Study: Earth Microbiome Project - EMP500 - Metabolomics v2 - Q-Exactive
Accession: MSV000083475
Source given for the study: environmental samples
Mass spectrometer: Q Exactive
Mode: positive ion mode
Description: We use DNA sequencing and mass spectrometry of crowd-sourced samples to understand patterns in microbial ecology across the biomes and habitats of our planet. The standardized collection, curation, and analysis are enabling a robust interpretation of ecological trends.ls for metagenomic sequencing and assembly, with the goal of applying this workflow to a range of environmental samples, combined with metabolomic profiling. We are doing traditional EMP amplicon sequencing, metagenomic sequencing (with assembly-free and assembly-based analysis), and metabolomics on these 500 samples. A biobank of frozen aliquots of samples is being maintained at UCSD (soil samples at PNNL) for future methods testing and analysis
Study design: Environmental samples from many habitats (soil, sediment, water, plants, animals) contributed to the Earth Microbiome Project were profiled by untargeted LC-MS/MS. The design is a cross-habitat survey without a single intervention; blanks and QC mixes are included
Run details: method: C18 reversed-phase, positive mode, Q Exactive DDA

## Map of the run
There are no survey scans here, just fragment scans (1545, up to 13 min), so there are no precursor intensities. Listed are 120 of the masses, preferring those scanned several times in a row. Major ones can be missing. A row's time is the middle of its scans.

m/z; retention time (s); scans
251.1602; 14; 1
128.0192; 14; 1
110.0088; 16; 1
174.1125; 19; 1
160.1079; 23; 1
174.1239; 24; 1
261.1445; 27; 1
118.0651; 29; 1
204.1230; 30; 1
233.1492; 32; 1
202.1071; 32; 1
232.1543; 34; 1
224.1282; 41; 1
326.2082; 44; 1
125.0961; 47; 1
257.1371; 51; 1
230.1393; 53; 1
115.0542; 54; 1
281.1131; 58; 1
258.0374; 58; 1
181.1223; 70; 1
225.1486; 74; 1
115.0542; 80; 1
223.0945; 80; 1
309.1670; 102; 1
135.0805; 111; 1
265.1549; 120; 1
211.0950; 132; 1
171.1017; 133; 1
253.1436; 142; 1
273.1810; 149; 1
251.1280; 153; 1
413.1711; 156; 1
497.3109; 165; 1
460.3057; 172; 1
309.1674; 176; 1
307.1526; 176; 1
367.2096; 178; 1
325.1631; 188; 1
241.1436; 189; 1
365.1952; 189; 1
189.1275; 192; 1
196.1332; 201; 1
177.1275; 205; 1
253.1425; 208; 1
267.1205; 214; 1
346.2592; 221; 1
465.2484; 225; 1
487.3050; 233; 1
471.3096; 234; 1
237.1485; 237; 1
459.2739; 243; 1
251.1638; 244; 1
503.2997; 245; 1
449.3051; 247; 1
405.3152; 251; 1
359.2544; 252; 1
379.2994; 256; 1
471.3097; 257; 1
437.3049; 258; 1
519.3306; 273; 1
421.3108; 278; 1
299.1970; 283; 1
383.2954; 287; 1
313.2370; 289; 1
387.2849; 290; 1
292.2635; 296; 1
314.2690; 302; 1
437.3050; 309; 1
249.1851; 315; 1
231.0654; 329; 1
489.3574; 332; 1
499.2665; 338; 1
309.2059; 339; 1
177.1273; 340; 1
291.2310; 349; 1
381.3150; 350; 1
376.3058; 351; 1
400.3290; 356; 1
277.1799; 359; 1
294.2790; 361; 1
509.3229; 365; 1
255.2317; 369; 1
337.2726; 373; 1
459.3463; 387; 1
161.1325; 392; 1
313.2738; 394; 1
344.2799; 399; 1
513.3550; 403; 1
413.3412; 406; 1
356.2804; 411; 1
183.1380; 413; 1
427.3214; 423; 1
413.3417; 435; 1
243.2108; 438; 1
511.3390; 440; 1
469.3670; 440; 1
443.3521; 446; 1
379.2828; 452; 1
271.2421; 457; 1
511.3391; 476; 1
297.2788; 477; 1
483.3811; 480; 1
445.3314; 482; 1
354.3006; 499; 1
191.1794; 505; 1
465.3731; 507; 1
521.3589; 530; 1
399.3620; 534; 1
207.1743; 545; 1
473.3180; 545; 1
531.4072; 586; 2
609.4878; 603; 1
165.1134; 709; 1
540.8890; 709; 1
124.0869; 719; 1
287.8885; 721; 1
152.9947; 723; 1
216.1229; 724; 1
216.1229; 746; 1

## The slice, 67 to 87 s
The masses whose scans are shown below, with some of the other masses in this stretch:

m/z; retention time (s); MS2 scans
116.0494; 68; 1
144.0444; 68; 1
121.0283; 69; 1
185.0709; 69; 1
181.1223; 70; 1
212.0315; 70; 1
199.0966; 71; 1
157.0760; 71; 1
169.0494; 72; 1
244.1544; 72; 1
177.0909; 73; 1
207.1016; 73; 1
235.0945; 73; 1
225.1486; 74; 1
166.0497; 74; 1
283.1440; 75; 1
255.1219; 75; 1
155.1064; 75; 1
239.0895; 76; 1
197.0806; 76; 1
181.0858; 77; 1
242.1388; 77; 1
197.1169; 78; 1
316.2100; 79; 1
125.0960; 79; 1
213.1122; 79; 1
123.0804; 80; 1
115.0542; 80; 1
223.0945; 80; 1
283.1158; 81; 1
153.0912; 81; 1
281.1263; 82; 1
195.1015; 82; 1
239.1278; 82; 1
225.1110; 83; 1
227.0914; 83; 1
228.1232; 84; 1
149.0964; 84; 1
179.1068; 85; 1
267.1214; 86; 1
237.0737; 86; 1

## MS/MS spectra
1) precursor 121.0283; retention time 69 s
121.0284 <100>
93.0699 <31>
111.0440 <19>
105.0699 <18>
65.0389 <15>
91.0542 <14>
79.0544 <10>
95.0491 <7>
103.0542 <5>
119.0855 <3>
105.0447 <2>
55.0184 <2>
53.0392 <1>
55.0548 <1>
The ion is C7H5O2+.

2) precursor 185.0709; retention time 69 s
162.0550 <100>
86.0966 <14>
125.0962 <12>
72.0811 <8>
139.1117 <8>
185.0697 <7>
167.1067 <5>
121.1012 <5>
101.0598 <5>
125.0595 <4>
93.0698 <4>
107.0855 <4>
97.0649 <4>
The ion is C11H9N2O+. Another ion of the same compound would help confirm this. Some main peaks are unassigned, so the spectrum may be mixed.

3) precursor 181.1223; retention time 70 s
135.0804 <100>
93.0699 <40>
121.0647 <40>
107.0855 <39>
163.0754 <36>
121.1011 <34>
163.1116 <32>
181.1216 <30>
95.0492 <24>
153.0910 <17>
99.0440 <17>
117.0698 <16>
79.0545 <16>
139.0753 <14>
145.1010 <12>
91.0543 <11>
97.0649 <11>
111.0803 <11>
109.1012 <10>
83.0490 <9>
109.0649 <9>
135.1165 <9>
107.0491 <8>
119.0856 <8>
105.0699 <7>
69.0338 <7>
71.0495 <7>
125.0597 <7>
The ion is C11H17O2+. (p = 1.00).
Possible structures for C11H16O2 [M+H]+ (probability): Dihydroactinidiolide, CC1(C)CCCC2(C)OC(=O)C=C12, p=15%; none of these, p=85%
Peaks: 181.1216 precursor; 163.1116 C11H15O+; 153.0910 C9H13O2+; 139.0753 C8H11O2+; 135.0804 C9H11O+; 125.0597 C7H9O2+; 121.0647 C8H9O+; 119.0856 C9H11+; 117.0698 C9H9+; 111.0803 C7H11O+; 109.1012 C8H13+; 109.0649 C7H9O+; 107.0855 C8H11+; 107.0491 C7H7O+; 105.0699 C8H9+; 99.0440 C5H7O2+; 97.0649 C6H9O+; 95.0492 C6H7O+; 93.0699 C7H9+; 91.0543 C7H7+; 83.0490 C5H7O+; 79.0545 C6H7+; 71.0495 C4H7O+; 69.0338 C4H5O+

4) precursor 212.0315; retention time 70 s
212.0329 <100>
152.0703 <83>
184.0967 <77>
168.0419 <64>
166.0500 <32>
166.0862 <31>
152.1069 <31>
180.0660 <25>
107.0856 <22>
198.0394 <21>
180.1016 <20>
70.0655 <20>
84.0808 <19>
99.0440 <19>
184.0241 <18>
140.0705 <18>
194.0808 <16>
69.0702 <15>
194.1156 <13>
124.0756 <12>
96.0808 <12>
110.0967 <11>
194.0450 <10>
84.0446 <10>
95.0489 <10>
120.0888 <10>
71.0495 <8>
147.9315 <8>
Tentative composition C10H7NNaO3+. Another ion of the same compound would help confirm this.

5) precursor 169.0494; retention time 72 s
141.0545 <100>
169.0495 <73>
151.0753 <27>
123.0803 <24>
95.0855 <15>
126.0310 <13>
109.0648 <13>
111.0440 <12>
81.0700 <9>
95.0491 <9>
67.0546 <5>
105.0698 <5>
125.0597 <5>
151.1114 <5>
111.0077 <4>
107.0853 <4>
Ion C8H9O4+, likely [M+H]+ of C8H8O4; structure open. (p = 0.87).
Possible structures for C8H8O4 [M+H]+ (probability): Citreopyrone C, COc1cc(=O)oc(C=O)c1C, p=12%; 2,6-Dimethoxyquinone, COC1=CC(=O)C=C(OC)C1=O, p=10%; none of these, p=78%
Peaks: 169.0495 precursor; 141.0545 C7H9O3+; 126.0310 C6H6O3+•; 125.0597 C7H9O2+; 111.0440 C6H7O2+; 111.0077 C5H3O3+; 95.0491 C6H7O+; 81.0700 C6H9+; 67.0546 C5H7+

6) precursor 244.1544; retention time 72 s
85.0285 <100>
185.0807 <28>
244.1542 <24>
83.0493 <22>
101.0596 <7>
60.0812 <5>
Lipid CAR 5:1 (C12H22NO4, [M]+), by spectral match.
Peaks: 244.1542 precursor; 185.0807 C9H13O4+; 101.0596 C5H9O2+; 85.0285 C4H5O2+; 83.0493 C5H7O+; 60.0812 C3H10N+

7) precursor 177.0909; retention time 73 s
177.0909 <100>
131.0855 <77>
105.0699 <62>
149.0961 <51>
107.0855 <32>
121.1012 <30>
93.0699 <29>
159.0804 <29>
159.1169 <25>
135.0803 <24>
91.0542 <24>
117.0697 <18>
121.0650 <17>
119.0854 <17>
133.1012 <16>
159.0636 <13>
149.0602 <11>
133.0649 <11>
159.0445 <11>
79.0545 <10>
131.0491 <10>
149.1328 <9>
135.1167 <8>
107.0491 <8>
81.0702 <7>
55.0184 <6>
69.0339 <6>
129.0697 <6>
The ion is C11H13O2+. (p = 1.00).
Peaks: 177.0909 precursor; 159.0804 C11H11O+; 149.0961 C10H13O+; 149.0602 C9H9O2+; 135.0803 C9H11O+; 133.0649 C9H9O+; 131.0491 C9H7O+; 129.0697 C10H9+; 121.0650 C8H9O+; 119.0854 C9H11+; 117.0697 C9H9+; 107.0855 C8H11+; 107.0491 C7H7O+; 105.0699 C8H9+; 93.0699 C7H9+; 91.0542 C7H7+; 81.0702 C6H9+; 79.0545 C6H7+; 69.0339 C4H5O+; 55.0184 C3H3O+

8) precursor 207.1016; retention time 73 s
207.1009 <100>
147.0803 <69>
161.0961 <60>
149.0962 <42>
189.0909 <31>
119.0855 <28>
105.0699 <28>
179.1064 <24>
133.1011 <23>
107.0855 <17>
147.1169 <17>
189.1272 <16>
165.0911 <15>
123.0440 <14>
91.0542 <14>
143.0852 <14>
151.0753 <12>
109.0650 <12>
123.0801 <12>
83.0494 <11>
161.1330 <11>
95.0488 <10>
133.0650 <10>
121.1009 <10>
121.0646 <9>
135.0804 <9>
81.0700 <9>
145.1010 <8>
The ion is C12H15O3+. (p = 1.00).
Peaks: 207.1009 precursor; 189.0909 C12H13O2+; 179.1064 C11H15O2+; 165.0911 C10H13O2+; 161.0961 C11H13O+; 151.0753 C9H11O2+; 149.0962 C10H13O+; 147.0803 C10H11O+; 143.0852 C11H11+; 135.0804 C9H11O+; 133.0650 C9H9O+; 123.0801 C8H11O+; 123.0440 C7H7O2+; 121.0646 C8H9O+; 119.0855 C9H11+; 109.0650 C7H9O+; 107.0855 C8H11+; 105.0699 C8H9+; 95.0488 C6H7O+; 91.0542 C7H7+; 83.0494 C5H7O+; 81.0700 C6H9+

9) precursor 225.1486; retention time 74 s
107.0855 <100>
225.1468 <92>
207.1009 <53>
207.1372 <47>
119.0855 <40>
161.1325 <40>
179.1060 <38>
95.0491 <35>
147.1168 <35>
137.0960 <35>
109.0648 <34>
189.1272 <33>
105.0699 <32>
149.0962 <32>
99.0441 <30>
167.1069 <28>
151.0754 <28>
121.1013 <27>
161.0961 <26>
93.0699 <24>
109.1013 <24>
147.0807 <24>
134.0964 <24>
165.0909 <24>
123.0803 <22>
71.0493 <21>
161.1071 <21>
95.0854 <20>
Ion C13H21O3+, likely [M+H]+ of C13H20O3; structure open. (p = 0.91).
Peaks: 225.1468 precursor; 207.1372 C13H19O2+; 189.1272 C13H17O+; 179.1060 C11H15O2+; 167.1069 C10H15O2+; 165.0909 C10H13O2+; 161.0961 C11H13O+; 151.0754 C9H11O2+; 149.0962 C10H13O+; 147.0807 C10H11O+; 137.0960 C9H13O+; 123.0803 C8H11O+; 119.0855 C9H11+; 109.1013 C8H13+; 109.0648 C7H9O+; 107.0855 C8H11+; 105.0699 C8H9+; 99.0441 C5H7O2+; 95.0854 C7H11+; 95.0491 C6H7O+; 93.0699 C7H9+; 71.0493 C4H7O+

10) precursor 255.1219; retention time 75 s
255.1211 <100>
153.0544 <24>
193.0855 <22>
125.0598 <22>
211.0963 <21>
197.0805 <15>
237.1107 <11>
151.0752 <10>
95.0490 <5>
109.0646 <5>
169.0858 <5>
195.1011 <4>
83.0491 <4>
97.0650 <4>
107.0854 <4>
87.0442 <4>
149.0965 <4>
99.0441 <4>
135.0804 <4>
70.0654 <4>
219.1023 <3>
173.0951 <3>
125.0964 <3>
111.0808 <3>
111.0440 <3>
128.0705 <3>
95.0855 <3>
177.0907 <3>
Losses from the precursor: H2O to 237.1107, C2H4O2 to 195.1011, C6H10O4 to 109.0646. Low-mass fragments fit 153.0544 C8H9O3+, 149.0965 C10H13O+, 135.0804 C9H11O+, 125.0964 C8H13O+, 125.0598 C7H9O2+, 111.0808 C7H11O+, 111.0440 C6H7O2+, 109.0646 C7H9O+, 107.0854 C8H11+, 99.0441 C5H7O2+, 97.0650 C6H9O+, 95.0855 C7H11+, 95.0490 C6H7O+, 87.0442 C4H7O2+, 83.0491 C5H7O+, 70.0654 C4H8N+.

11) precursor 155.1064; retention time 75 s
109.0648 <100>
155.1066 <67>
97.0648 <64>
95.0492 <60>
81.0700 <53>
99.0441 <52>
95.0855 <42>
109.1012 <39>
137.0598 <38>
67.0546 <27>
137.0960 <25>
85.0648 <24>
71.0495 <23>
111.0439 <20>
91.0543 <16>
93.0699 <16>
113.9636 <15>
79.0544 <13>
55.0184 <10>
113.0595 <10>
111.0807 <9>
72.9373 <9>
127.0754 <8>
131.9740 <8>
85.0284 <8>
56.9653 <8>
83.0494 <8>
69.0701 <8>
Ion C9H15O2+, likely [M+H]+ of C9H14O2; structure open. (p = 0.88).
Peaks: 155.1066 precursor; 137.0960 C9H13O+; 127.0754 C7H11O2+; 113.0595 C6H9O2+; 111.0807 C7H11O+; 111.0439 C6H7O2+; 109.1012 C8H13+; 109.0648 C7H9O+; 99.0441 C5H7O2+; 97.0648 C6H9O+; 95.0855 C7H11+; 95.0492 C6H7O+; 93.0699 C7H9+; 91.0543 C7H7+; 85.0648 C5H9O+; 85.0284 C4H5O2+; 83.0494 C5H7O+; 81.0700 C6H9+; 79.0544 C6H7+; 71.0495 C4H7O+; 69.0701 C5H9+; 67.0546 C5H7+; 55.0184 C3H3O+

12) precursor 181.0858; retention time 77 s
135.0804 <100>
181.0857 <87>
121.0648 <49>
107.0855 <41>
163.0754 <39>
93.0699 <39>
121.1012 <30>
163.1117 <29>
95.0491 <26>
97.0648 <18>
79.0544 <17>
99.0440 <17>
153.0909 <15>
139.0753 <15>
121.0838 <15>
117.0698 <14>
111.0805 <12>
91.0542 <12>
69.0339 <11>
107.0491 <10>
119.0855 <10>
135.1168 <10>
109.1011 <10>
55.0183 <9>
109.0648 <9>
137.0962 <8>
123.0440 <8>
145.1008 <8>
The ion is C10H13O3+. (p = 1.00).
Peaks: 181.0857 precursor; 163.0754 C10H11O2+; 153.0909 C9H13O2+; 139.0753 C8H11O2+; 137.0962 C9H13O+; 135.0804 C9H11O+; 123.0440 C7H7O2+; 121.0648 C8H9O+; 119.0855 C9H11+; 117.0698 C9H9+; 111.0805 C7H11O+; 109.1011 C8H13+; 109.0648 C7H9O+; 107.0855 C8H11+; 107.0491 C7H7O+; 99.0440 C5H7O2+; 97.0648 C6H9O+; 95.0491 C6H7O+; 93.0699 C7H9+; 91.0542 C7H7+; 79.0544 C6H7+; 69.0339 C4H5O+; 55.0183 C3H3O+

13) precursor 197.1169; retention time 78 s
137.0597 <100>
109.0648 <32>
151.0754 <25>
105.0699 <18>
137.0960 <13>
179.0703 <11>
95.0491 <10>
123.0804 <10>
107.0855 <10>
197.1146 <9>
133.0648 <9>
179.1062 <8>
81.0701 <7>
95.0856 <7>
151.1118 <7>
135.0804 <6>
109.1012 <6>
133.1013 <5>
The ion is C11H17O3+. (p = 1.00).
Peaks: 179.1062 C11H15O2+; 151.1118 C10H15O+; 151.0754 C9H11O2+; 137.0960 C9H13O+; 137.0597 C8H9O2+; 135.0804 C9H11O+; 133.0648 C9H9O+; 123.0804 C8H11O+; 109.1012 C8H13+; 109.0648 C7H9O+; 107.0855 C8H11+; 105.0699 C8H9+; 95.0856 C7H11+; 95.0491 C6H7O+; 81.0701 C6H9+

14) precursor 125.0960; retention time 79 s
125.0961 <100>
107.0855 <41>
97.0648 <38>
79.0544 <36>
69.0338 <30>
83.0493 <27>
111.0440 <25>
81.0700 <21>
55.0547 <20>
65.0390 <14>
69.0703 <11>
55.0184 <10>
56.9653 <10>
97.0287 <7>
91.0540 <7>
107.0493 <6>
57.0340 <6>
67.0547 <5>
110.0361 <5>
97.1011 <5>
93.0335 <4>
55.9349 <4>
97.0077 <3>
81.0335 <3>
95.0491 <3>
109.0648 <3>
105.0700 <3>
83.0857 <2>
The ion is C8H13O+. (p = 1.00).
Peaks: 125.0961 precursor; 109.0648 C7H9O+; 107.0855 C8H11+; 97.1011 C7H13+; 97.0648 C6H9O+; 95.0491 C6H7O+; 91.0540 C7H7+; 83.0857 C6H11+; 83.0493 C5H7O+; 81.0700 C6H9+; 81.0335 C5H5O+; 79.0544 C6H7+; 69.0703 C5H9+; 69.0338 C4H5O+; 67.0547 C5H7+; 65.0390 C5H5+; 57.0340 C3H5O+; 55.0547 C4H7+; 55.0184 C3H3O+

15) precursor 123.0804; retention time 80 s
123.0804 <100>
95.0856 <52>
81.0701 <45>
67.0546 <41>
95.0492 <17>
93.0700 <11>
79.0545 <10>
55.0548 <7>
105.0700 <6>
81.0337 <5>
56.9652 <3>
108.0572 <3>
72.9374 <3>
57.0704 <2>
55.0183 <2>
The ion is C8H11O+. (p = 1.00).
Peaks: 123.0804 precursor; 105.0700 C8H9+; 95.0856 C7H11+; 95.0492 C6H7O+; 93.0700 C7H9+; 81.0701 C6H9+; 81.0337 C5H5O+; 79.0545 C6H7+; 67.0546 C5H7+; 57.0704 C4H9+; 55.0548 C4H7+; 55.0183 C3H3O+

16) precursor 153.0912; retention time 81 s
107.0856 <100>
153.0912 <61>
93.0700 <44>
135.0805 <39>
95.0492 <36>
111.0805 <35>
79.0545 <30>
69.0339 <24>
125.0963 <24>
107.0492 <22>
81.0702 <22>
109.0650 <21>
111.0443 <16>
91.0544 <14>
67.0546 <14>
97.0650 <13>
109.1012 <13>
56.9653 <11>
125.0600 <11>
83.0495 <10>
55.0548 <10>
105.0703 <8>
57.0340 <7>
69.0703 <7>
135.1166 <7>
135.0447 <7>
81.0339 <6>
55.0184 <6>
The ion is C9H13O2+. (p = 0.99).
Peaks: 153.0912 precursor; 135.0805 C9H11O+; 125.0963 C8H13O+; 125.0600 C7H9O2+; 111.0805 C7H11O+; 111.0443 C6H7O2+; 109.1012 C8H13+; 109.0650 C7H9O+; 107.0856 C8H11+; 107.0492 C7H7O+; 105.0703 C8H9+; 97.0650 C6H9O+; 95.0492 C6H7O+; 93.0700 C7H9+; 91.0544 C7H7+; 83.0495 C5H7O+; 81.0702 C6H9+; 81.0339 C5H5O+; 79.0545 C6H7+; 69.0703 C5H9+; 69.0339 C4H5O+; 67.0546 C5H7+; 57.0340 C3H5O+; 55.0548 C4H7+; 55.0184 C3H3O+

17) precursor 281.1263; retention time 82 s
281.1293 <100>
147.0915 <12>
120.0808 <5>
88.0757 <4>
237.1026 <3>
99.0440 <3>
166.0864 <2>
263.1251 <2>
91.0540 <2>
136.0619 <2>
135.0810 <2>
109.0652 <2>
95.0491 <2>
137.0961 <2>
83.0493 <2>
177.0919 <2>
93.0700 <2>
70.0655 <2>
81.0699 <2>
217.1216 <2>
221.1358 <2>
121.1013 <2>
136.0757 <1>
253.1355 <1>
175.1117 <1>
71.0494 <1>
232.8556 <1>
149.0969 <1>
Low-mass fragments fit 166.0864 C9H12NO2+, 147.0915 C9H11N2+, 137.0961 C9H13O+, 136.0757 C8H10NO+, 136.0619 C5H6N5+, 120.0808 C8H10N+, 109.0652 C7H9O+, 99.0440 C5H7O2+, 95.0491 C6H7O+, 93.0700 C7H9+, 91.0540 C7H7+, 88.0757 C4H10NO+, 83.0493 C5H7O+, 81.0699 C6H9+, 71.0494 C4H7O+, 70.0655 C4H8N+.

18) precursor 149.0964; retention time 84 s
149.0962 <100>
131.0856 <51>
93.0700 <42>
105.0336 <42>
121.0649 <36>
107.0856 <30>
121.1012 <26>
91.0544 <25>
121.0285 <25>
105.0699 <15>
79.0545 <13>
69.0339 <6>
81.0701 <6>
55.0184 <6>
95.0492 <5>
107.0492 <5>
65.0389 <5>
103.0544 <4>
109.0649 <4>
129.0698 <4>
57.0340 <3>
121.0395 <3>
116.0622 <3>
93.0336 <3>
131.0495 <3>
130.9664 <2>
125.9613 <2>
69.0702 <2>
The ion is C10H13O+. (p = 1.00).
Peaks: 149.0962 precursor; 121.0649 C8H9O+; 109.0649 C7H9O+; 107.0856 C8H11+; 107.0492 C7H7O+; 105.0699 C8H9+; 105.0336 C7H5O+; 103.0544 C8H7+; 95.0492 C6H7O+; 93.0700 C7H9+; 93.0336 C6H5O+; 91.0544 C7H7+; 81.0701 C6H9+; 79.0545 C6H7+; 69.0702 C5H9+; 69.0339 C4H5O+; 65.0389 C5H5+; 57.0340 C3H5O+; 55.0184 C3H3O+

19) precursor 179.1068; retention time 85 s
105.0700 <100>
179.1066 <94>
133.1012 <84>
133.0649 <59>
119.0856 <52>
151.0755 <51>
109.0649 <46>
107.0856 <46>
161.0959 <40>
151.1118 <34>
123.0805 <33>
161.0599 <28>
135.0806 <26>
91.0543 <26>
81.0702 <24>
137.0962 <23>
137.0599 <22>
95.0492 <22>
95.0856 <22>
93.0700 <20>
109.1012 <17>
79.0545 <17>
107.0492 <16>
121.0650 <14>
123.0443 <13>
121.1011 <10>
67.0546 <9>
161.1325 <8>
The ion is C11H15O2+. (p = 1.00).
Peaks: 179.1066 precursor; 161.0959 C11H13O+; 151.1118 C10H15O+; 151.0755 C9H11O2+; 137.0962 C9H13O+; 137.0599 C8H9O2+; 135.0806 C9H11O+; 133.0649 C9H9O+; 123.0805 C8H11O+; 123.0443 C7H7O2+; 121.0650 C8H9O+; 119.0856 C9H11+; 109.1012 C8H13+; 109.0649 C7H9O+; 107.0856 C8H11+; 107.0492 C7H7O+; 105.0700 C8H9+; 95.0856 C7H11+; 95.0492 C6H7O+; 93.0700 C7H9+; 91.0543 C7H7+; 81.0702 C6H9+; 79.0545 C6H7+; 67.0546 C5H7+

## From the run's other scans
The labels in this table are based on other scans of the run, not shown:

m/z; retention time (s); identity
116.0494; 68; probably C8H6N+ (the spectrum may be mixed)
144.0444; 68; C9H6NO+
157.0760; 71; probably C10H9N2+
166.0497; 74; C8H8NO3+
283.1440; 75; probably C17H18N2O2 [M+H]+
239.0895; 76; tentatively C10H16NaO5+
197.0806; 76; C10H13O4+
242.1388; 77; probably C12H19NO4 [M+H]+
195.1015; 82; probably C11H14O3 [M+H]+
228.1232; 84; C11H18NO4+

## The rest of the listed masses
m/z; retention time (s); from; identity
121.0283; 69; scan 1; probably C7H5O2+
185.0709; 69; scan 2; probably C11H9N2O+ (the spectrum may be mixed)
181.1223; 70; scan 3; C11H17O2+
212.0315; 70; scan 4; tentatively C10H7NNaO3+
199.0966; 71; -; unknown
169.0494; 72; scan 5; probably C8H8O4 [M+H]+
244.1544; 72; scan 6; putatively CAR 5:1, C12H22NO4 [M]+
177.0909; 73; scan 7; C11H13O2+
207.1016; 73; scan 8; C12H15O3+
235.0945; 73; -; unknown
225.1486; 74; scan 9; probably C13H20O3 [M+H]+
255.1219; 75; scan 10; unknown
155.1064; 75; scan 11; probably C9H14O2 [M+H]+
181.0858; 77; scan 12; C10H13O3+
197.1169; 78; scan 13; C11H17O3+
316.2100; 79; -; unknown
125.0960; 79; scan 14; C8H13O+
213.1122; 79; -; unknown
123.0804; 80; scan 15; C8H11O+
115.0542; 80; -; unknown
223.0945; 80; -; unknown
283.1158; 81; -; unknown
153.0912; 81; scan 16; C9H13O2+
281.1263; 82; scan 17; unknown
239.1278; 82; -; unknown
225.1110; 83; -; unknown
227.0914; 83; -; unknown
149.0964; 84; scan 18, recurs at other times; C10H13O+ (perhaps background, or a peak's tail)
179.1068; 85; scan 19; C11H15O2+
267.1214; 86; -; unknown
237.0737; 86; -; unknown